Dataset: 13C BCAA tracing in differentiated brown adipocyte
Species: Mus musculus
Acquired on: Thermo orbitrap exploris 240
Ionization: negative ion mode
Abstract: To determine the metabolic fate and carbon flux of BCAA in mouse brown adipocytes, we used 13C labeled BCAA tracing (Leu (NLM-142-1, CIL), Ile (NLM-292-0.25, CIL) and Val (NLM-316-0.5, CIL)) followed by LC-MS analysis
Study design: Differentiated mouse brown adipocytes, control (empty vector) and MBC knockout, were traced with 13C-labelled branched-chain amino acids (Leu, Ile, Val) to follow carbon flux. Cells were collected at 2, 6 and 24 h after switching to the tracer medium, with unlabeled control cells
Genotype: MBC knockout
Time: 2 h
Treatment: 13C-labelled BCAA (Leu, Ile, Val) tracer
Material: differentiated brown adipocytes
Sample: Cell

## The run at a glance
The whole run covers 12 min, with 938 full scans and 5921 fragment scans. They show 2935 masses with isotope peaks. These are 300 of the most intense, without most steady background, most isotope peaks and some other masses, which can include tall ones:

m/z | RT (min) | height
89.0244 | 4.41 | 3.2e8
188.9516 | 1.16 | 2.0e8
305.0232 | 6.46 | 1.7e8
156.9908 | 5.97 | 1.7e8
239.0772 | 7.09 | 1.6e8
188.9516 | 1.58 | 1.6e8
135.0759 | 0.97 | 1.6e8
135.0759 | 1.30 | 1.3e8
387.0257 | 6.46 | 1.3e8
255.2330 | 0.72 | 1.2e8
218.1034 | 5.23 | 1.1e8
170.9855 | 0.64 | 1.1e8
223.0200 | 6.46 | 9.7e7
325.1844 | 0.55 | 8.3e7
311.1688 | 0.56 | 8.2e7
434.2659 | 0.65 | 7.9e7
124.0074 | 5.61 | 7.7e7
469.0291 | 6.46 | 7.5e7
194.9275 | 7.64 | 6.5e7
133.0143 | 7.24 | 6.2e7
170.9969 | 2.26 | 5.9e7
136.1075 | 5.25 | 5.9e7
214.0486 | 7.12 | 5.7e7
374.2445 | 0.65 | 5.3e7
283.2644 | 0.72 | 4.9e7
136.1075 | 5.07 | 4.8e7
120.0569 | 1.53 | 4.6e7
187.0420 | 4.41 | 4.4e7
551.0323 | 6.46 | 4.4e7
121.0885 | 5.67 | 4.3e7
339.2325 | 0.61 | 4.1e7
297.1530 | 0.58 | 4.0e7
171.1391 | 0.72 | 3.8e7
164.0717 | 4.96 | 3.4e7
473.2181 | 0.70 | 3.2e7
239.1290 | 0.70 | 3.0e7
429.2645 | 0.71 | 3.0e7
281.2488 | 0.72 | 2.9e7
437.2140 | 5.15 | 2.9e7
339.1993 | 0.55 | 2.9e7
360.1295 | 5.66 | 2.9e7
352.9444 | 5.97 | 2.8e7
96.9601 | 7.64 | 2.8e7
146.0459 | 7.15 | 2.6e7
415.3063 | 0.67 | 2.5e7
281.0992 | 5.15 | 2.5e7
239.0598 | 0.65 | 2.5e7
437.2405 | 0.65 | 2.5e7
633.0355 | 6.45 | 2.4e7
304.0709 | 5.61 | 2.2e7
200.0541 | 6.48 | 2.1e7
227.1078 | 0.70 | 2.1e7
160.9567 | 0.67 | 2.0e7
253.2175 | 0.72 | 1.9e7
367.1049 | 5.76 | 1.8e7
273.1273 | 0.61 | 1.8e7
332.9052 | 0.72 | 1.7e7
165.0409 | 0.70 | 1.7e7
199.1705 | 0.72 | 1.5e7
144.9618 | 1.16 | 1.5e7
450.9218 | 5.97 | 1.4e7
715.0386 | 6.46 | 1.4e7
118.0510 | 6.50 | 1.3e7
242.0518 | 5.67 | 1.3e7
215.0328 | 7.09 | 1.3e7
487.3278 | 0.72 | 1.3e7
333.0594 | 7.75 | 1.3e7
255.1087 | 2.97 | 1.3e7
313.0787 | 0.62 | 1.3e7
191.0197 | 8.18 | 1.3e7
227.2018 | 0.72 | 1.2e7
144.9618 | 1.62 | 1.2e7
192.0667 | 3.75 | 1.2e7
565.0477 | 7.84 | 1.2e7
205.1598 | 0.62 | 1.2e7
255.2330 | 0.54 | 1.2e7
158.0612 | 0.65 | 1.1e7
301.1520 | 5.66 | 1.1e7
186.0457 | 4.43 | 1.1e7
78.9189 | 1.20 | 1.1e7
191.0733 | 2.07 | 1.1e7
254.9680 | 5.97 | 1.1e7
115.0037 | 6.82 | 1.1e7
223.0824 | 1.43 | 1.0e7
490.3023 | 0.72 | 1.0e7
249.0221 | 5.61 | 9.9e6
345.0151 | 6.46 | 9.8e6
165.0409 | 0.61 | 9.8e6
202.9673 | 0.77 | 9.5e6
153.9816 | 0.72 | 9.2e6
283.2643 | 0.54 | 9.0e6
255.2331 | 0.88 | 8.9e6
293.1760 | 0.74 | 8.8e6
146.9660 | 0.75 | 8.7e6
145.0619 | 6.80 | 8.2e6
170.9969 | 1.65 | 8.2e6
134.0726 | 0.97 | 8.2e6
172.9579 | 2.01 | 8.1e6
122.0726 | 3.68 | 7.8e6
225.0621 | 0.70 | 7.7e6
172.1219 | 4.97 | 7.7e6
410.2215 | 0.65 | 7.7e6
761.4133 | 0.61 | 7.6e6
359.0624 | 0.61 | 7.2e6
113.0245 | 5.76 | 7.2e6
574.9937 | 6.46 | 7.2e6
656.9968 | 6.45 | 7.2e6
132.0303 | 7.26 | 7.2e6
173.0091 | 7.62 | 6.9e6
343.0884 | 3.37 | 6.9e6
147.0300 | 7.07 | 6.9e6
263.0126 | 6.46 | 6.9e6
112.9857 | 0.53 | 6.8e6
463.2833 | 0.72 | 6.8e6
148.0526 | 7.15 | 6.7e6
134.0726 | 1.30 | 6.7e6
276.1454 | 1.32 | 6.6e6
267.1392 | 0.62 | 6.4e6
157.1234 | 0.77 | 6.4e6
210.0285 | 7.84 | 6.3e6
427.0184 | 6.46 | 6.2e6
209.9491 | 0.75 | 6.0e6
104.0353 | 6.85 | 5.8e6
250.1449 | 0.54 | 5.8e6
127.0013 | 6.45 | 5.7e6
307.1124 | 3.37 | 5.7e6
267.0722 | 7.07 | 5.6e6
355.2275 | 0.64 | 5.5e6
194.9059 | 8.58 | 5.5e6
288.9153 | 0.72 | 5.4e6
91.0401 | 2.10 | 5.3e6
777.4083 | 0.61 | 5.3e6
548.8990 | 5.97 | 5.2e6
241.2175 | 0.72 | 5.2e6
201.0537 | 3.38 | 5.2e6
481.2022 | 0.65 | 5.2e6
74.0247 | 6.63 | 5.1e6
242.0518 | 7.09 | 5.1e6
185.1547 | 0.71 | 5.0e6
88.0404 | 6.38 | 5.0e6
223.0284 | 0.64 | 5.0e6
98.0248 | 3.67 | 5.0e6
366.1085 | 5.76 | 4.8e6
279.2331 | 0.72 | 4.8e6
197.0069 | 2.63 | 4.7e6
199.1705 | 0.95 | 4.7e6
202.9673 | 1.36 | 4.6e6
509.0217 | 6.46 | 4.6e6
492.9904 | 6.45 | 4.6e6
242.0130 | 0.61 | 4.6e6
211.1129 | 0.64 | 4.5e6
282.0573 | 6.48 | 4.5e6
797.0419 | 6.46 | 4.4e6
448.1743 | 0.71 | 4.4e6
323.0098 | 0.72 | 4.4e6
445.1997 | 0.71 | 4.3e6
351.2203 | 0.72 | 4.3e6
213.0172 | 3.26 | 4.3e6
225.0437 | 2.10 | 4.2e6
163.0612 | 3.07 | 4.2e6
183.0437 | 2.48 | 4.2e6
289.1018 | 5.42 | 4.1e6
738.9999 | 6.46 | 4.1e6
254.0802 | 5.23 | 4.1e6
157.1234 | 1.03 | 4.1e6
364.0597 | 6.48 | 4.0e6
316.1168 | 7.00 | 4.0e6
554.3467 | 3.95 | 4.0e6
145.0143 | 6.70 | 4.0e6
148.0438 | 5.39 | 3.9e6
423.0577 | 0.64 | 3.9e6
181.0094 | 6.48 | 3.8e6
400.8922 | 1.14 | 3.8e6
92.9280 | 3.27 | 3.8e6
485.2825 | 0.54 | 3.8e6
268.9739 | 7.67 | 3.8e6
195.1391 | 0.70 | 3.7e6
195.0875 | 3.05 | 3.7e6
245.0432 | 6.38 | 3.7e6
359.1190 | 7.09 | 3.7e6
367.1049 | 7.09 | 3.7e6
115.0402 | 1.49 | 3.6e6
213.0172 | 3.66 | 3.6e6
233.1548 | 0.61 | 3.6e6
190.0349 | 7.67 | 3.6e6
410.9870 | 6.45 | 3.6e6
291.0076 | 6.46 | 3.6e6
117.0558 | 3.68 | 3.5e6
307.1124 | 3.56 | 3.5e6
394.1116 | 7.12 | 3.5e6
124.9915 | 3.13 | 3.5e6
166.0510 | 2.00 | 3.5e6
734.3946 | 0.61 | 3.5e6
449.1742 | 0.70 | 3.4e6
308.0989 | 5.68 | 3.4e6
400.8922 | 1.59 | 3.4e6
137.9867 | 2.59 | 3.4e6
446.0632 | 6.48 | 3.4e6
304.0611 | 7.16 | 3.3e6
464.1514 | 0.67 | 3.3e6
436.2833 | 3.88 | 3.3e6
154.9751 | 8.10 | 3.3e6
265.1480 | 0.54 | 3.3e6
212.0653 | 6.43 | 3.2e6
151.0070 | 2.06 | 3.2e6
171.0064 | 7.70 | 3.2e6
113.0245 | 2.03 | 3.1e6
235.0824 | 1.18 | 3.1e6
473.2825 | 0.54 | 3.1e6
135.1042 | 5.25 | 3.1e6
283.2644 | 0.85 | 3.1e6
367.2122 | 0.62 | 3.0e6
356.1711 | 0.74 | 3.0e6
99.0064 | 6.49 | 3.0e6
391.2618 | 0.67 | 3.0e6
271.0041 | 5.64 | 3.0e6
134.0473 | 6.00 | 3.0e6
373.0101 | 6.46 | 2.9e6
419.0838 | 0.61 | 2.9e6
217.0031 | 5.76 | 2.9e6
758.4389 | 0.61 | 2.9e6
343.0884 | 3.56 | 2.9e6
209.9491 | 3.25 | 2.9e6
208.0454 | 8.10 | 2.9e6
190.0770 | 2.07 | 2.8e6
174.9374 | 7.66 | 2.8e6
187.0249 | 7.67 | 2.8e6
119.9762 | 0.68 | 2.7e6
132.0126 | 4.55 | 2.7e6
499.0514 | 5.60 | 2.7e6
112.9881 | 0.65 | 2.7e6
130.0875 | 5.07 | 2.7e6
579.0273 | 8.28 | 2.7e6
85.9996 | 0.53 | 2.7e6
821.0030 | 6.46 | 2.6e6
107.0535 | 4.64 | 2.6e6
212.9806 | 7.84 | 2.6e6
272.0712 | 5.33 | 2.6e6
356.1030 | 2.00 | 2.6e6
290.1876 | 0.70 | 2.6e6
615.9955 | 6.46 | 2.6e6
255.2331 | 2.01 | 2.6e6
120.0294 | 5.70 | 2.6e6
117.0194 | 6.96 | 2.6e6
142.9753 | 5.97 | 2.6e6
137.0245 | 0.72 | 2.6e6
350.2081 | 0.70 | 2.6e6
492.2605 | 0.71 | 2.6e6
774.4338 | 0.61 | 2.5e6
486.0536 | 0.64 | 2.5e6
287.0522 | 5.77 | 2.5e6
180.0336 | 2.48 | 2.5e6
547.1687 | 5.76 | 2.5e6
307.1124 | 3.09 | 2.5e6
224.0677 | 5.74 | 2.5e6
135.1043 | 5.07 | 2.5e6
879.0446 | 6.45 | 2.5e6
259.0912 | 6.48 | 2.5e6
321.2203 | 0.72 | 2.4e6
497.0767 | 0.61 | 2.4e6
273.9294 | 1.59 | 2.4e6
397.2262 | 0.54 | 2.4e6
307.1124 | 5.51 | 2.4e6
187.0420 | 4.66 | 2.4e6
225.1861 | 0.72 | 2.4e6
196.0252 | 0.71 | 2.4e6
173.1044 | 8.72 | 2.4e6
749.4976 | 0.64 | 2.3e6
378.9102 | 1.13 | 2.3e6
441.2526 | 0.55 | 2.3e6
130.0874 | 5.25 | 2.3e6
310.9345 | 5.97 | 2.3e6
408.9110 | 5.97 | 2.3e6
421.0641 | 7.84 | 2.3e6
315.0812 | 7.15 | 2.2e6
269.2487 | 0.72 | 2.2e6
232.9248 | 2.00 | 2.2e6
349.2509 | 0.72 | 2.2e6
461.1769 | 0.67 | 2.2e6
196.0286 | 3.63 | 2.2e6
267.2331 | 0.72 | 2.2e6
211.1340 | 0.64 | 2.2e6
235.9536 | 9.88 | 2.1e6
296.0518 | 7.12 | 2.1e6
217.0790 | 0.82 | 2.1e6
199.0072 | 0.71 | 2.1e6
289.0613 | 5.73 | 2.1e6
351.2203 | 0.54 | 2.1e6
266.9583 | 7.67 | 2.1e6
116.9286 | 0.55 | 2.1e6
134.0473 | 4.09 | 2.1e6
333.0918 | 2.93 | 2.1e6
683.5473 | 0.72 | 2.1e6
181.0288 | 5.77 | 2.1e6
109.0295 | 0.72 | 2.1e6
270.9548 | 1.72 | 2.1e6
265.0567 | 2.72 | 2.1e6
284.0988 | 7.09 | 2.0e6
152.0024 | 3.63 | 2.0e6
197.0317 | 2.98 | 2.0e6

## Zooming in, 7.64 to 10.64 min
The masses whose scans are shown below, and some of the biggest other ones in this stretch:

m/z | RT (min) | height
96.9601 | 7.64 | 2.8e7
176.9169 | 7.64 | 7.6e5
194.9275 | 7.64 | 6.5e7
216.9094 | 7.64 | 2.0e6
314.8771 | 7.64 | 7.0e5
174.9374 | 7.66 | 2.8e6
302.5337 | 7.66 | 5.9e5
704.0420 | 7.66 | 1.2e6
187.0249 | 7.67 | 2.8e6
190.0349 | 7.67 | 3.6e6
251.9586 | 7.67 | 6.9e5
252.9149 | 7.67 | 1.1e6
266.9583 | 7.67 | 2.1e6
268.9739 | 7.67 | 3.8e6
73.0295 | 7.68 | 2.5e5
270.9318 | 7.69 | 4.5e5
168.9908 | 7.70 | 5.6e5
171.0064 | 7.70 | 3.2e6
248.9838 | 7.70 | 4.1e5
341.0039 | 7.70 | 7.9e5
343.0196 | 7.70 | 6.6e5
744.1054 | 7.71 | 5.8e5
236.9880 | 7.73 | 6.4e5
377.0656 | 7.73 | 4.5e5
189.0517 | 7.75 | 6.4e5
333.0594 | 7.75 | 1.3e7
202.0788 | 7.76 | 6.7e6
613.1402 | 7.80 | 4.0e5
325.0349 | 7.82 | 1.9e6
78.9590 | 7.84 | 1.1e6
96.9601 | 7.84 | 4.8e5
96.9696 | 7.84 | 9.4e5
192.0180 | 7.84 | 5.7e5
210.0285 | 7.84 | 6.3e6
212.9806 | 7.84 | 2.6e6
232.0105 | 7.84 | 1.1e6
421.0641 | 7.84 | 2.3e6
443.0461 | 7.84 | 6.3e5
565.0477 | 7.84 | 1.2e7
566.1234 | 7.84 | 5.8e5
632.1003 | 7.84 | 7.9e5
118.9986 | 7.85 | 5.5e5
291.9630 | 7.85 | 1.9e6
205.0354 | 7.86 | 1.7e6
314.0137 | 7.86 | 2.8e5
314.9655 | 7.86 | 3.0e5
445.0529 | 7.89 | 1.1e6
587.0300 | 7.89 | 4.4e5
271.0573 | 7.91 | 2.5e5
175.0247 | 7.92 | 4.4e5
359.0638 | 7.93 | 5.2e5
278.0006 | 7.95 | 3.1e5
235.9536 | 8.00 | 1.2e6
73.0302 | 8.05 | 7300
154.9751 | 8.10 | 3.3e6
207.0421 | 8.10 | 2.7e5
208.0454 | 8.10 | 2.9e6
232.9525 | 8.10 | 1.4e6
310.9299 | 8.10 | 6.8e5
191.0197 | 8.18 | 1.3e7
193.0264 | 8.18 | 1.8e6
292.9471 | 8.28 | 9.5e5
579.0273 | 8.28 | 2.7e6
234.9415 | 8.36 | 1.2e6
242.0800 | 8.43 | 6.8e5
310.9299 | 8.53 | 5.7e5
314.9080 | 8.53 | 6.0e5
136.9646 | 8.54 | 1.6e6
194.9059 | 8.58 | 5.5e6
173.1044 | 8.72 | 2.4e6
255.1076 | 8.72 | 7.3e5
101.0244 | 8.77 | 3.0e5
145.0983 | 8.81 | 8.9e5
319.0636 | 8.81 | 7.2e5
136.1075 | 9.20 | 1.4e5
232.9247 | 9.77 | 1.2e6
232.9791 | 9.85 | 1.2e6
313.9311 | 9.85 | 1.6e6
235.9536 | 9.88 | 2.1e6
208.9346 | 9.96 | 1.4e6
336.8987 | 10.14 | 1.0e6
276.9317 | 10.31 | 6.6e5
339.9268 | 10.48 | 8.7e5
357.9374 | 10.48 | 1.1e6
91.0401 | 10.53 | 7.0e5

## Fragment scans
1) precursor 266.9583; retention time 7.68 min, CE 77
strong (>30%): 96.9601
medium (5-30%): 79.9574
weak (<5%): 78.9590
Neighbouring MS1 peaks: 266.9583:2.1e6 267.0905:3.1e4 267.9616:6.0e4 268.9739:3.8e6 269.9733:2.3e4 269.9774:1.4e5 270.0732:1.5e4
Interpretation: Likely inorganic or metal-containing ion. Confidence 0.80.

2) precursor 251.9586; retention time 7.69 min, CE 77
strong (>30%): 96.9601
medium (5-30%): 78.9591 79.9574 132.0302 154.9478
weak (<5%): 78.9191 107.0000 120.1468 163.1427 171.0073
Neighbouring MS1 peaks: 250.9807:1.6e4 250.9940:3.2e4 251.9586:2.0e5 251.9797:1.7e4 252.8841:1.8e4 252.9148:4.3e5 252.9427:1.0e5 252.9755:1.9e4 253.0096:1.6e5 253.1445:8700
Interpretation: Likely inorganic or metal-containing ion. Confidence 0.80.

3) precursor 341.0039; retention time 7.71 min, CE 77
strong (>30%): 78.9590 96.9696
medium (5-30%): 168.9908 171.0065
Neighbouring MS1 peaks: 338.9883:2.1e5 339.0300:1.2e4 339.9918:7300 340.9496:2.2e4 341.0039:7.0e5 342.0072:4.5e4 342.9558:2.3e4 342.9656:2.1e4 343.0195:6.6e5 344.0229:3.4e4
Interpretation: Likely formula C6H16O12P2 ([M-H]-, ion C6H15O12P2-). Confidence 0.87.
Ranked candidates for C6H16O12P2 [M-H]-:
14% 1,6-di-o-phosphono-mannitol, O=P(O)(O)OCC(O)C(O)C(O)C(O)COP(=O)(O)O
7% O=P(O)(O)OCC(O)C(O)C(O)C(O)C(O)P(=O)(O)O (in silico)
3% O=P(O)(O)OCC(O)C(O)C(O)(CO)COP(=O)(O)O (in silico)
76% none of these
Fragment ions:
171.0065 C3H8O6P-
168.9908 C3H6O6P-
96.9696 H2O4P-
78.9590 O3P-

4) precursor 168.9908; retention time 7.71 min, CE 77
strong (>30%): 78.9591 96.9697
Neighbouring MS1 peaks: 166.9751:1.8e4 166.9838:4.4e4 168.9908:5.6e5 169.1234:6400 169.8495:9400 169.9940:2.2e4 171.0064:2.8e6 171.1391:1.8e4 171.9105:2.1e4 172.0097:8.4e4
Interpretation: Elutes with scan 3, which has this ion among its fragments, so it may be a piece broken off in the ion source. Without that clue: [M-H]- of C3H7O6P; best candidate, uncertain: Glyceraldehyde 3-phosphate, O=CC(O)COP(=O)(O)O. Confidence 0.61.
Ranked candidates for C3H7O6P [M-H]-:
61% Glyceraldehyde 3-phosphate, O=CC(O)COP(=O)(O)O
39% none of these
Fragment ions:
96.9697 H2O4P- (C3H4O2 lost)
78.9591 O3P- (C3H6O3 lost)

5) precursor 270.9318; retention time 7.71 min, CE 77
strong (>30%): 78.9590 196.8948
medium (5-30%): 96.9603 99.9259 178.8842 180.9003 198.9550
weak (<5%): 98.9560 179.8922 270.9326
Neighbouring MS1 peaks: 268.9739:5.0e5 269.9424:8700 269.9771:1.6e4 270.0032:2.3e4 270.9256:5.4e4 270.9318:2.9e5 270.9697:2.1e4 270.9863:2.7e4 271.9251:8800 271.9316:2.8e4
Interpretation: Likely inorganic or metal-containing ion. Confidence 0.80.

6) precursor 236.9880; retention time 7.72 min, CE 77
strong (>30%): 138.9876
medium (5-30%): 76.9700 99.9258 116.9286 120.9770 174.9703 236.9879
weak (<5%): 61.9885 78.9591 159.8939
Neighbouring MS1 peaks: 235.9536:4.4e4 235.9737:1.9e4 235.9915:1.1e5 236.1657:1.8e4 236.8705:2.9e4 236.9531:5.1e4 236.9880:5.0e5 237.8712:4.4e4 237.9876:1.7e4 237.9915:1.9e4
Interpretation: Likely inorganic or metal-containing ion. Confidence 0.80.

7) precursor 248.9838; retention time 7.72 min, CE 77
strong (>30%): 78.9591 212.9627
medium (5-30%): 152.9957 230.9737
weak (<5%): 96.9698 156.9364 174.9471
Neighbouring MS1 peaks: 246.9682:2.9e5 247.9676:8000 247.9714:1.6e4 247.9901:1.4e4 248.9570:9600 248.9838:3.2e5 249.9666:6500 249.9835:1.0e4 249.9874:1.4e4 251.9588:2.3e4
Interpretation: Likely inorganic or metal-containing ion. Confidence 0.80.

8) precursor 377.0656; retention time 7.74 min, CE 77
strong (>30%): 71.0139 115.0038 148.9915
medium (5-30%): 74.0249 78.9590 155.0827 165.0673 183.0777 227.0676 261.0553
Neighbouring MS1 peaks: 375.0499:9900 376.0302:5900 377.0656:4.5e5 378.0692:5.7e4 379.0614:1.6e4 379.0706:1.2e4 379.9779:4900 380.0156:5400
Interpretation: Tentative composition C13H17N2O9S-. Confidence 0.51.
Fragment ions:
261.0553 C9H13N2O5S-
227.0676 C9H11N2O5-
183.0777 C8H11N2O3-
165.0673 C8H9N2O2-
155.0827 C7H11N2O2-
148.9915 C4H5O4S-
115.0038 C4H3O4-
74.0249 C2H4NO2-
71.0139 C3H3O2-

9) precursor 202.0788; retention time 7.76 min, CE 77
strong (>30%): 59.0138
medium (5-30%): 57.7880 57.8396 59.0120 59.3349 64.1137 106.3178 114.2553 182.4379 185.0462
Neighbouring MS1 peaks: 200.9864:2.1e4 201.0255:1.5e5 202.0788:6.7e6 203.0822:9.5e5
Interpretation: Ion formula C12H13NP-; adduct and structure open. May be an in-source fragment. Some main peaks are unassigned, so the spectrum may be mixed.

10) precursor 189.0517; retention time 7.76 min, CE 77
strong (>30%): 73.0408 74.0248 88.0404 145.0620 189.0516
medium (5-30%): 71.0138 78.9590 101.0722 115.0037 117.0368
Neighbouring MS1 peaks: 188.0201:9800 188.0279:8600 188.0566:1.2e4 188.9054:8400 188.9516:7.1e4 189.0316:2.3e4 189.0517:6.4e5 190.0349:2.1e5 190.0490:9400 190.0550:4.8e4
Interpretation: Likely Glycyl-dl-aspartic acid, NCC(=O)NC(CC(=O)O)C(=O)O or a close isomer (C6H10N2O5, [M-H]-). Confidence 0.74.
Fragment ions:
189.0516 C6H9N2O5- (precursor)
145.0620 C5H9N2O3- (CO2 lost)
115.0037 C4H3O4- (C2H6N2O lost)
101.0722 C4H9N2O- (C2O4 lost)
88.0404 C3H6NO2-
74.0248 C2H4NO2-
73.0408 C2H5N2O-
71.0138 C3H3O2-

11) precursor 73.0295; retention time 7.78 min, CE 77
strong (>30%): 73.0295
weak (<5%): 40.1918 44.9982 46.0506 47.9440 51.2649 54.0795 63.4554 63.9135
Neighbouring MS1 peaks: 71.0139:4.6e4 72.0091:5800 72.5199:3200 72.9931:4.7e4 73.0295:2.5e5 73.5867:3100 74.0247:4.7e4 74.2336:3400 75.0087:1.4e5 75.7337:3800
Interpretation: Ion formula C3H5O2-; adduct and structure open.

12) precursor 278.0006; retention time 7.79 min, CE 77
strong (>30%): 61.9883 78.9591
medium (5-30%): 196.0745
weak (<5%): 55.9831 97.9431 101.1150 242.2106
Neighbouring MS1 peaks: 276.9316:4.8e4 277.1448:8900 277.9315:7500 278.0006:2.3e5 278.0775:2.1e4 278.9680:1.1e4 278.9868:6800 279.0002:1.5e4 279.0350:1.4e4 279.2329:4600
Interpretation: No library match. Candidate ion formulas, none certain: C7H9N3O5PS- 0.50.

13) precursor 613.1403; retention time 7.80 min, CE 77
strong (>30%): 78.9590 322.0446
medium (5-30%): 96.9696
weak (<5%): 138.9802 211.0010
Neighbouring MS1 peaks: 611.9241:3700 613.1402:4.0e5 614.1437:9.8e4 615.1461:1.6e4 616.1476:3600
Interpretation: Likely CMP-N-acetyl-beta-neuraminate, CC(=O)NC1C(O)CC(OP(=O)(O)OCC2OC(n3ccc(N)nc3=O)C(O)C2O)(C(=O)O)OC1C(O)C(O)CO (C20H31N4O16P, [M-H]-). Confidence 0.76. Likely class: Pyrimidine nucleotides.
Ranked candidates for C20H31N4O16P [M-H]-:
76% CMP-N-acetyl-beta-neuraminate, CC(=O)NC1C(O)CC(OP(=O)(O)OCC2OC(n3ccc(N)nc3=O)C(O)C2O)(C(=O)O)OC1C(O)C(O)CO
24% none of these
Fragment ions:
322.0446 C9H13N3O8P- (*OP(=O)(O)OCC1OC(n2ccc(N)nc2=O)C(O)C1O)
96.9696 H2O4P- dihydrogen phosphate
78.9590 O3P- metaphosphate

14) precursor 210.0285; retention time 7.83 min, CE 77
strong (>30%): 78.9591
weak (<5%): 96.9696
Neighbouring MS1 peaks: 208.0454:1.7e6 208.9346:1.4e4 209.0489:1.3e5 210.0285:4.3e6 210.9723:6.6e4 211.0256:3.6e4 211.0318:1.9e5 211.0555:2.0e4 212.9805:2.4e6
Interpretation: Likely Phosphocreatine, CN(CC(=O)O)C(=N)NP(=O)(O)O (C4H10N3O5P, [M-H]-). Confidence 0.75. Likely class: Carboxylic acids and derivatives.
Ranked candidates for C4H10N3O5P [M-H]-:
75% Phosphocreatine, CN(CC(=O)O)C(=N)NP(=O)(O)O
25% none of these
Fragment ions:
78.9591 O3P- metaphosphate

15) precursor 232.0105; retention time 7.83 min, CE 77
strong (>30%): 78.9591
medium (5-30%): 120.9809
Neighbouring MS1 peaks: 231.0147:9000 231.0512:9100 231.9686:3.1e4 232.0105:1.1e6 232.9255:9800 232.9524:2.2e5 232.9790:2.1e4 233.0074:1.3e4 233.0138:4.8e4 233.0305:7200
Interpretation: Elutes with scan 14, and the two masses fit one molecule, C4H10N3O5P, as [M-H]- there and [M+Na-2H]- here. Likely Phosphocreatine, CN(CC(=O)O)C(=N)NP(=O)(O)O (C4H10N3O5P, [M+Na-2H]-). Confidence 0.80. Likely class: Carboxylic acids and derivatives. This ion alone may not settle the call.
Fragment ions:
78.9591 O3P- metaphosphate

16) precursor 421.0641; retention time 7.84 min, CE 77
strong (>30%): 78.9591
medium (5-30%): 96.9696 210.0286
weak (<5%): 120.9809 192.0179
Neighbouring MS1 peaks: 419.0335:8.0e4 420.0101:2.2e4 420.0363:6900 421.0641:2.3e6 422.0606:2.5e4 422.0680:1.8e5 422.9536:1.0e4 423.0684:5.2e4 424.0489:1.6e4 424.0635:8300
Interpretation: Appears at about the same time as scan 14, and the two masses fit one molecule, C4H10N3O5P, as [M-H]- there and [2M-H]- here. Going by this scan only: Likely inorganic or metal-containing ion. Confidence 0.80.

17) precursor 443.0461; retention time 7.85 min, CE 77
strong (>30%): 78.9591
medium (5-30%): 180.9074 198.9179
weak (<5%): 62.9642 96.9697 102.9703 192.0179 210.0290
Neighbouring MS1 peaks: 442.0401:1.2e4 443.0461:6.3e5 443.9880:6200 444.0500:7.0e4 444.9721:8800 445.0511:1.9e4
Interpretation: Appears at about the same time as scan 14, and the two masses fit one molecule, C4H10N3O5P, as [M-H]- there and [2M+Na-2H]- here. From this scan alone: Likely inorganic or metal-containing ion. Confidence 0.80.

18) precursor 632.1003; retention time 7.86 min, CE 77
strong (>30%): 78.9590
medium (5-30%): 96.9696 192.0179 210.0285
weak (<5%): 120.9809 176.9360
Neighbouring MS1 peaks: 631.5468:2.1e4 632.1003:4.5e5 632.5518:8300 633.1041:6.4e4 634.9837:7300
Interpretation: Likely inorganic or metal-containing ion. Confidence 0.80.

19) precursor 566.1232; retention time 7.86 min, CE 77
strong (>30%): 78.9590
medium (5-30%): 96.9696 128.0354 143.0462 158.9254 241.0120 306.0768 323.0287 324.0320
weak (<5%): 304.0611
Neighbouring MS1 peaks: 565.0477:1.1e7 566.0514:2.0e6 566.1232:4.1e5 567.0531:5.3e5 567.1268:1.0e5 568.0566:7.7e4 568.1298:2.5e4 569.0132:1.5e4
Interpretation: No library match. Formula: undetermined. By mass alone: 143.0462 C5H7N2O3-, 128.0354 C5H6NO3-. The spectrum may be mixed.

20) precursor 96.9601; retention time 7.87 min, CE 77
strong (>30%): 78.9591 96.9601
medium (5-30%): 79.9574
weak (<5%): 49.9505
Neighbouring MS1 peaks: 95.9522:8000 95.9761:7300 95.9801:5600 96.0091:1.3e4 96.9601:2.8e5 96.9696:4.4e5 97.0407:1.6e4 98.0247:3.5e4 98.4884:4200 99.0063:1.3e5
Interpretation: Likely inorganic or metal-containing ion. This scan alone may not settle the call. Confidence 0.78. The spectrum may be mixed.

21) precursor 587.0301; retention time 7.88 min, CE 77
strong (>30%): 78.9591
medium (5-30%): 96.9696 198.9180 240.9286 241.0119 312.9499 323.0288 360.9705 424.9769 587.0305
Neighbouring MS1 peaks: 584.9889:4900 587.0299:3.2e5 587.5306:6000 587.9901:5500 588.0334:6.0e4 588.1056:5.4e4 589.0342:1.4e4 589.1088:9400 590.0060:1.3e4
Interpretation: Likely Uridine diphosphate glucose, O=c1nc(O)ccn1C1OC(COP(=O)(O)OP(=O)(O)OC2OC(CO)C(O)C(O)C2O)C(O)C1O or a close isomer (C15H24N2O17P2, [M+Na-2H]-). Confidence 0.82. Likely class: Pyrimidine nucleotides. This ion alone may not settle the call.
Fragment ions:
587.0305 C15H22N2NaO17P2- (precursor)
424.9769 C9H12N2NaO12P2-
360.9705 C6H12NaO12P2-
240.9286 C2H4NaO8P2-
96.9696 H2O4P-
78.9591 O3P-

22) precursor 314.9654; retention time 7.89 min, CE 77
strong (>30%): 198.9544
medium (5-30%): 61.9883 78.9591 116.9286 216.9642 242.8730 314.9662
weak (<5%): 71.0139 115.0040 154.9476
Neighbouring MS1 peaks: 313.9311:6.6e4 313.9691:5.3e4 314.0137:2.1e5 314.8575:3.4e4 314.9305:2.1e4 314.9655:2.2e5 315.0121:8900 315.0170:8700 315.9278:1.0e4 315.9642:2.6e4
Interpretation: Likely inorganic or metal-containing ion. Confidence 0.80.

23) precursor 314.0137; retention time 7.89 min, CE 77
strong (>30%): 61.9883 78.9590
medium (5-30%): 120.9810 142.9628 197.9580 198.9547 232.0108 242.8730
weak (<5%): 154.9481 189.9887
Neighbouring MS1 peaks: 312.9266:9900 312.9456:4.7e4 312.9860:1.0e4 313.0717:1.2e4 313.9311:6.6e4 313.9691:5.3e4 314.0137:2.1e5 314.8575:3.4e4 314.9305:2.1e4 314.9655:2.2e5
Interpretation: Likely inorganic or metal-containing ion. Confidence 0.80.

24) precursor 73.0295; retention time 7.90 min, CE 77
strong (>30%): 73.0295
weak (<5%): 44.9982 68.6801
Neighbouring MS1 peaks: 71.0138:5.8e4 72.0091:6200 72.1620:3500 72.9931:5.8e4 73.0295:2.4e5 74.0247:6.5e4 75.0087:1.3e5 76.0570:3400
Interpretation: Ion formula C3H5O2-; adduct and structure open. This scan alone may not settle the call. Confidence 0.98.
Ranked candidates for C3H6O2 [M-H]-:
10% propionate, CCC(=O)O
4% Hydroxyacetone, CC(=O)CO
3% Methyl acetate, COC(C)=O
83% none of these
Fragment ions:
73.0295 C3H5O2- (precursor)
44.9982 CHO2- (C2H4 lost)

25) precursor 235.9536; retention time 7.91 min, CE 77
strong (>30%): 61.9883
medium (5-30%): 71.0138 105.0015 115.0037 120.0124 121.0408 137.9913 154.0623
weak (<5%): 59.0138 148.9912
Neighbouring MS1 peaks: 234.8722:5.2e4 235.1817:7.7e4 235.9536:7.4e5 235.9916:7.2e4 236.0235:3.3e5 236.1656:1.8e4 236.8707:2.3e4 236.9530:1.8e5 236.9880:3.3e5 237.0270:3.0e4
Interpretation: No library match. Formula: undetermined.

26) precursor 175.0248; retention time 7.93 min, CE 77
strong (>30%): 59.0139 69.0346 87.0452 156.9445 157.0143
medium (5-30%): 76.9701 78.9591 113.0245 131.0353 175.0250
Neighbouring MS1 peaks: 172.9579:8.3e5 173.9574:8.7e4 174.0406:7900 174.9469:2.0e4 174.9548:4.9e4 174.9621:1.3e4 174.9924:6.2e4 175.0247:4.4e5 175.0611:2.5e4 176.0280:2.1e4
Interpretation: [M-H]- of C6H8O6; best candidate, uncertain: Tricarballylic acid, O=C(O)CC(CC(=O)O)C(=O)O. Confidence 0.64.
Ranked candidates for C6H8O6 [M-H]-:
64% Tricarballylic acid, O=C(O)CC(CC(=O)O)C(=O)O
5% 3-(3-carboxypropyl)dioxirane-3-carboxylic acid, O=C(O)CCCC1(C(=O)O)OO1
4% 3-(1-carboxypropan-2-yl)dioxirane-3-carboxylic acid, CC(CC(=O)O)C1(C(=O)O)OO1
3% propane-1,1,3-tricarboxylic acid, O=C(O)CCC(C(=O)O)C(=O)O (in silico)
24% none of these
Fragment ions:
175.0250 C6H7O6- (precursor)
157.0143 C6H5O5- (H2O lost)
131.0353 C5H7O4- (CO2 lost)
113.0245 C5H5O3- (CH2O3 lost)
87.0452 C4H7O2- (C2O4 lost)
69.0346 C4H5O-
59.0139 C2H3O2-

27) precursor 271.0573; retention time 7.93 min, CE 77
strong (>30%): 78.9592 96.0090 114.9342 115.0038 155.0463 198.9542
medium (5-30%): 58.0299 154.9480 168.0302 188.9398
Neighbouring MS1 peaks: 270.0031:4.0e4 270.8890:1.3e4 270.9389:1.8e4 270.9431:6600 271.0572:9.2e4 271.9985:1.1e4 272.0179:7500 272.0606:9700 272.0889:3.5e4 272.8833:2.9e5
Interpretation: Likely formula C10H12N2O7 ([M-H]-, ion C10H11N2O7-). Some main peaks are unassigned, so the spectrum may be mixed.

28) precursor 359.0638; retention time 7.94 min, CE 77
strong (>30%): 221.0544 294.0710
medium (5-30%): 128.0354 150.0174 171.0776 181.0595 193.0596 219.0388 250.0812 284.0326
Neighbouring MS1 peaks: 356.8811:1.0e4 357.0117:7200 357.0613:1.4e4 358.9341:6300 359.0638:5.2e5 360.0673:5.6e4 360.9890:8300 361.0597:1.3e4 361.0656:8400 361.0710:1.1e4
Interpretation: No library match. Formula: undetermined. By mass alone: 171.0776 C7H11N2O3-, 128.0354 C5H6NO3-.

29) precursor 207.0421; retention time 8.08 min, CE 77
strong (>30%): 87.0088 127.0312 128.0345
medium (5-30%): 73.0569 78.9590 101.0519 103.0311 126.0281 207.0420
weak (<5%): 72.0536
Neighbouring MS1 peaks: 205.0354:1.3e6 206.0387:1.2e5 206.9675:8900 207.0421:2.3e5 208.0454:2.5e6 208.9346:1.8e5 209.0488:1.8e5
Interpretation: Tentative composition C7H9O7-. What was isolated is the M+2 isotope of that ion.

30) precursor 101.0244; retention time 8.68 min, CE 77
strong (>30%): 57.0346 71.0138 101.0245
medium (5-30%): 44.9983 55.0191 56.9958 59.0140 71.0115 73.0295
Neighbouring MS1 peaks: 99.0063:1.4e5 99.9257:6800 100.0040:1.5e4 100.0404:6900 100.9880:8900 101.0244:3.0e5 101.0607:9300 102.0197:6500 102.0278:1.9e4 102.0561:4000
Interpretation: Ion formula C4H5O3-; adduct and structure open. Confidence 1.00.
Fragment ions:
101.0245 C4H5O3- (precursor)
73.0295 C3H5O2- (CO lost)
71.0138 C3H3O2- (CH2O lost)
59.0140 C2H3O2- (C2H2O lost)
57.0346 C3H5O- (CO2 lost)
55.0191 C3H3O- (CH2O2 lost)
44.9983 CHO2- (C3H4O lost)

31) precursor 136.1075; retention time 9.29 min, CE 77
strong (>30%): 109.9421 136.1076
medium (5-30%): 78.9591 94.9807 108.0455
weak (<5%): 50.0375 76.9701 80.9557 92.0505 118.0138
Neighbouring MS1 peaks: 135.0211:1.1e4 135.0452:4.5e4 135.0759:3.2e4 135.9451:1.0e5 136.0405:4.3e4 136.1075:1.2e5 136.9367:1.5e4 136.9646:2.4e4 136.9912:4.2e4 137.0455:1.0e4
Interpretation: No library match. Formula: undetermined. The spectrum may be mixed.

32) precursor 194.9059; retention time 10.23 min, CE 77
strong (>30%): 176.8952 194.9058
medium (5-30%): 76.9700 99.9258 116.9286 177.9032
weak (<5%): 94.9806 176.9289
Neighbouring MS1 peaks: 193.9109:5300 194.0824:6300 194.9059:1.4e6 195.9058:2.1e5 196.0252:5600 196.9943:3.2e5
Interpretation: Likely inorganic or metal-containing ion. Confidence 0.80.

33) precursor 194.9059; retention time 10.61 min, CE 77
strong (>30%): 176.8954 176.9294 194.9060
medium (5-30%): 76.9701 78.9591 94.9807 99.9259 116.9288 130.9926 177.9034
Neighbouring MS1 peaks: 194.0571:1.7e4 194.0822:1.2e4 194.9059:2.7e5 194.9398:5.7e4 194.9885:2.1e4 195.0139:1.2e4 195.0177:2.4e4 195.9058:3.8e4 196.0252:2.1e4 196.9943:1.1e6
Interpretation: Likely inorganic or metal-containing ion. Confidence 0.80.

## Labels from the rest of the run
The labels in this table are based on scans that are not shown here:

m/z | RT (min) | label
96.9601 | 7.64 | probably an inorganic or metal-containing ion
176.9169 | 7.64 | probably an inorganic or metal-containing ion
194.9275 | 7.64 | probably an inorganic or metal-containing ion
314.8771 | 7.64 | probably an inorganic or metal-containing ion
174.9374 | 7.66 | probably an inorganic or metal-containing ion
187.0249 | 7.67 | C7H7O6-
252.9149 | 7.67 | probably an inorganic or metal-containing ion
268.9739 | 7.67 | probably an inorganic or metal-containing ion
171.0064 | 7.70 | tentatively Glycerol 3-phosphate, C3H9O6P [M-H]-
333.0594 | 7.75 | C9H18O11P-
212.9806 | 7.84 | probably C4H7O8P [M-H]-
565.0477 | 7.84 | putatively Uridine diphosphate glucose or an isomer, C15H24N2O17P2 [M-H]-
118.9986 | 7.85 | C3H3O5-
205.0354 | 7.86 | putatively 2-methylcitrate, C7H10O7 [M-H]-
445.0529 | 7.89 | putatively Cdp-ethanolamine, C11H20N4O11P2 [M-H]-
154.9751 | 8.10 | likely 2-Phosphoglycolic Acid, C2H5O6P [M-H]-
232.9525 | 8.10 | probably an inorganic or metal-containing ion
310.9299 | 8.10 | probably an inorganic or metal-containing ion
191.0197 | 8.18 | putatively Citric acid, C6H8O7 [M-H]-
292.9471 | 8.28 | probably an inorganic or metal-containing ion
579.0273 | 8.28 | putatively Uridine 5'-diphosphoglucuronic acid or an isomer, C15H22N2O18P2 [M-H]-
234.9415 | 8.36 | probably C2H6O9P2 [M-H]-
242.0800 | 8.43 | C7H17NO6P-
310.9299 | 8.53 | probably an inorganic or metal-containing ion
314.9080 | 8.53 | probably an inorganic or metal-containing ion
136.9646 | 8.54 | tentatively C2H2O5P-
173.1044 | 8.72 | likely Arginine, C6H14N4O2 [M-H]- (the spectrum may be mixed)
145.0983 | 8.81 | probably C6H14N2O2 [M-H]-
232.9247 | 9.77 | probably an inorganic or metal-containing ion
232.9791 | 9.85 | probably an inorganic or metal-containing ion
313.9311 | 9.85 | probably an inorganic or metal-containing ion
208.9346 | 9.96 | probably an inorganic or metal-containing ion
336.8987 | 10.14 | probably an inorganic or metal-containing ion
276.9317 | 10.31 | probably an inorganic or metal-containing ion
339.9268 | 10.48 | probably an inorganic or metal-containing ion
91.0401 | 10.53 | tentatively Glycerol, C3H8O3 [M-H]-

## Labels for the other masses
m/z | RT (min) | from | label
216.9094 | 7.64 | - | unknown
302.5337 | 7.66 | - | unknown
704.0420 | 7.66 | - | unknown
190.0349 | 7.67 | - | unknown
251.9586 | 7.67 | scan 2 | probably an inorganic or metal-containing ion
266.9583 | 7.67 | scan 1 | probably an inorganic or metal-containing ion
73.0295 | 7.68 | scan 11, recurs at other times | probably C3H5O2- (perhaps background, or a peak's tail)
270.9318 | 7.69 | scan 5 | probably an inorganic or metal-containing ion
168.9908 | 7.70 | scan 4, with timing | tentatively Glyceraldehyde 3-phosphate, C3H7O6P [M-H]-, though it may just be an in-source fragment of the molecule that gives 341.0039 (C6H16O12P2)
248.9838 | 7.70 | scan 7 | probably an inorganic or metal-containing ion
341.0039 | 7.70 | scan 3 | probably C6H16O12P2 [M-H]-
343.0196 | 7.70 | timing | probably [2M-H]- of the molecule that gives 171.0064 (tentatively Glycerol 3-phosphate)
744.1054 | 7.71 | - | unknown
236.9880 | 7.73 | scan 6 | probably an inorganic or metal-containing ion
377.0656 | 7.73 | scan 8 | tentatively C13H17N2O9S-
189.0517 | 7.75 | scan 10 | likely Glycyl-dl-aspartic acid or an isomer, C6H10N2O5 [M-H]-
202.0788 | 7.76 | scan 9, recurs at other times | probably C12H13NP- (the spectrum may be mixed) (perhaps background, or a peak's tail)
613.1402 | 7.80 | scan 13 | likely CMP-N-acetyl-beta-neuraminate, C20H31N4O16P [M-H]-
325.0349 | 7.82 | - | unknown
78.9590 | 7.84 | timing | probably an in-source fragment of the molecule that gives 210.0285 (likely Phosphocreatine)
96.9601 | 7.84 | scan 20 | probably an inorganic or metal-containing ion
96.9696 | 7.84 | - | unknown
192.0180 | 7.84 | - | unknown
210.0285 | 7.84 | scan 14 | likely Phosphocreatine, C4H10N3O5P [M-H]-
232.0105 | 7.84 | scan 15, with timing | probably [M+Na-2H]- of the molecule that gives 210.0285 (likely Phosphocreatine)
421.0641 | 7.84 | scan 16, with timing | probably [2M-H]- of the molecule that gives 210.0285 (likely Phosphocreatine)
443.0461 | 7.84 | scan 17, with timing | probably [2M+Na-2H]- of the molecule that gives 210.0285 (likely Phosphocreatine)
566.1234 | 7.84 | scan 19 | unknown
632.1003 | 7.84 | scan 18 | probably an inorganic or metal-containing ion
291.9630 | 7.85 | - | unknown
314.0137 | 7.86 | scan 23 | probably an inorganic or metal-containing ion
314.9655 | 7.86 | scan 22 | probably an inorganic or metal-containing ion
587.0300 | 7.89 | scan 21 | likely Uridine diphosphate glucose or an isomer, C15H24N2O17P2 [M+Na-2H]-
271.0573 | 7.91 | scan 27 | probably C10H12N2O7 [M-H]- (the spectrum may be mixed)
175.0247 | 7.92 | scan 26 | tentatively Tricarballylic acid, C6H8O6 [M-H]-
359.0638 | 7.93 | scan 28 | unknown
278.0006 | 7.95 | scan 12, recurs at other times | unknown (perhaps background, or a peak's tail)
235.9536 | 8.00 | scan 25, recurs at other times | unknown (perhaps background, or a peak's tail)
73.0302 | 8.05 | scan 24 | probably C3H5O2-
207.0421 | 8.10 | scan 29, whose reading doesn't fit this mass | unknown
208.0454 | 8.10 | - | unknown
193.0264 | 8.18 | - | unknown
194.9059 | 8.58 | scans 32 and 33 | probably an inorganic or metal-containing ion
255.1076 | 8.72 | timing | probably [M-H+CH3COONa]- of the molecule that gives 173.1044 (likely Arginine)
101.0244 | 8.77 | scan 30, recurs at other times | C4H5O3- (perhaps background, or a peak's tail)
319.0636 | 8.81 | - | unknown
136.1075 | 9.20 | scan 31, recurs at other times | unknown (perhaps background, or a peak's tail)
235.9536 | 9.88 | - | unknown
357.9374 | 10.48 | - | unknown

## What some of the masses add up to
- At 7.70 min, 2 masses probably come from one molecule, tentatively Glycerol 3-phosphate (C3H9O6P): 171.0064 [M-H]- and 343.0196 [2M-H]-.
- At 7.84 min, 5 masses probably come from one molecule, likely Phosphocreatine (C4H10N3O5P): 210.0285 [M-H]-, 232.0105 [M+Na-2H]-, 421.0641 [2M-H]-, 443.0461 [2M+Na-2H]- and 78.9590 fragment.
- At 8.72 min, 2 masses probably come from one molecule, likely Arginine (C6H14N4O2): 173.1044 [M-H]- and 255.1076 [M-H+CH3COONa]-.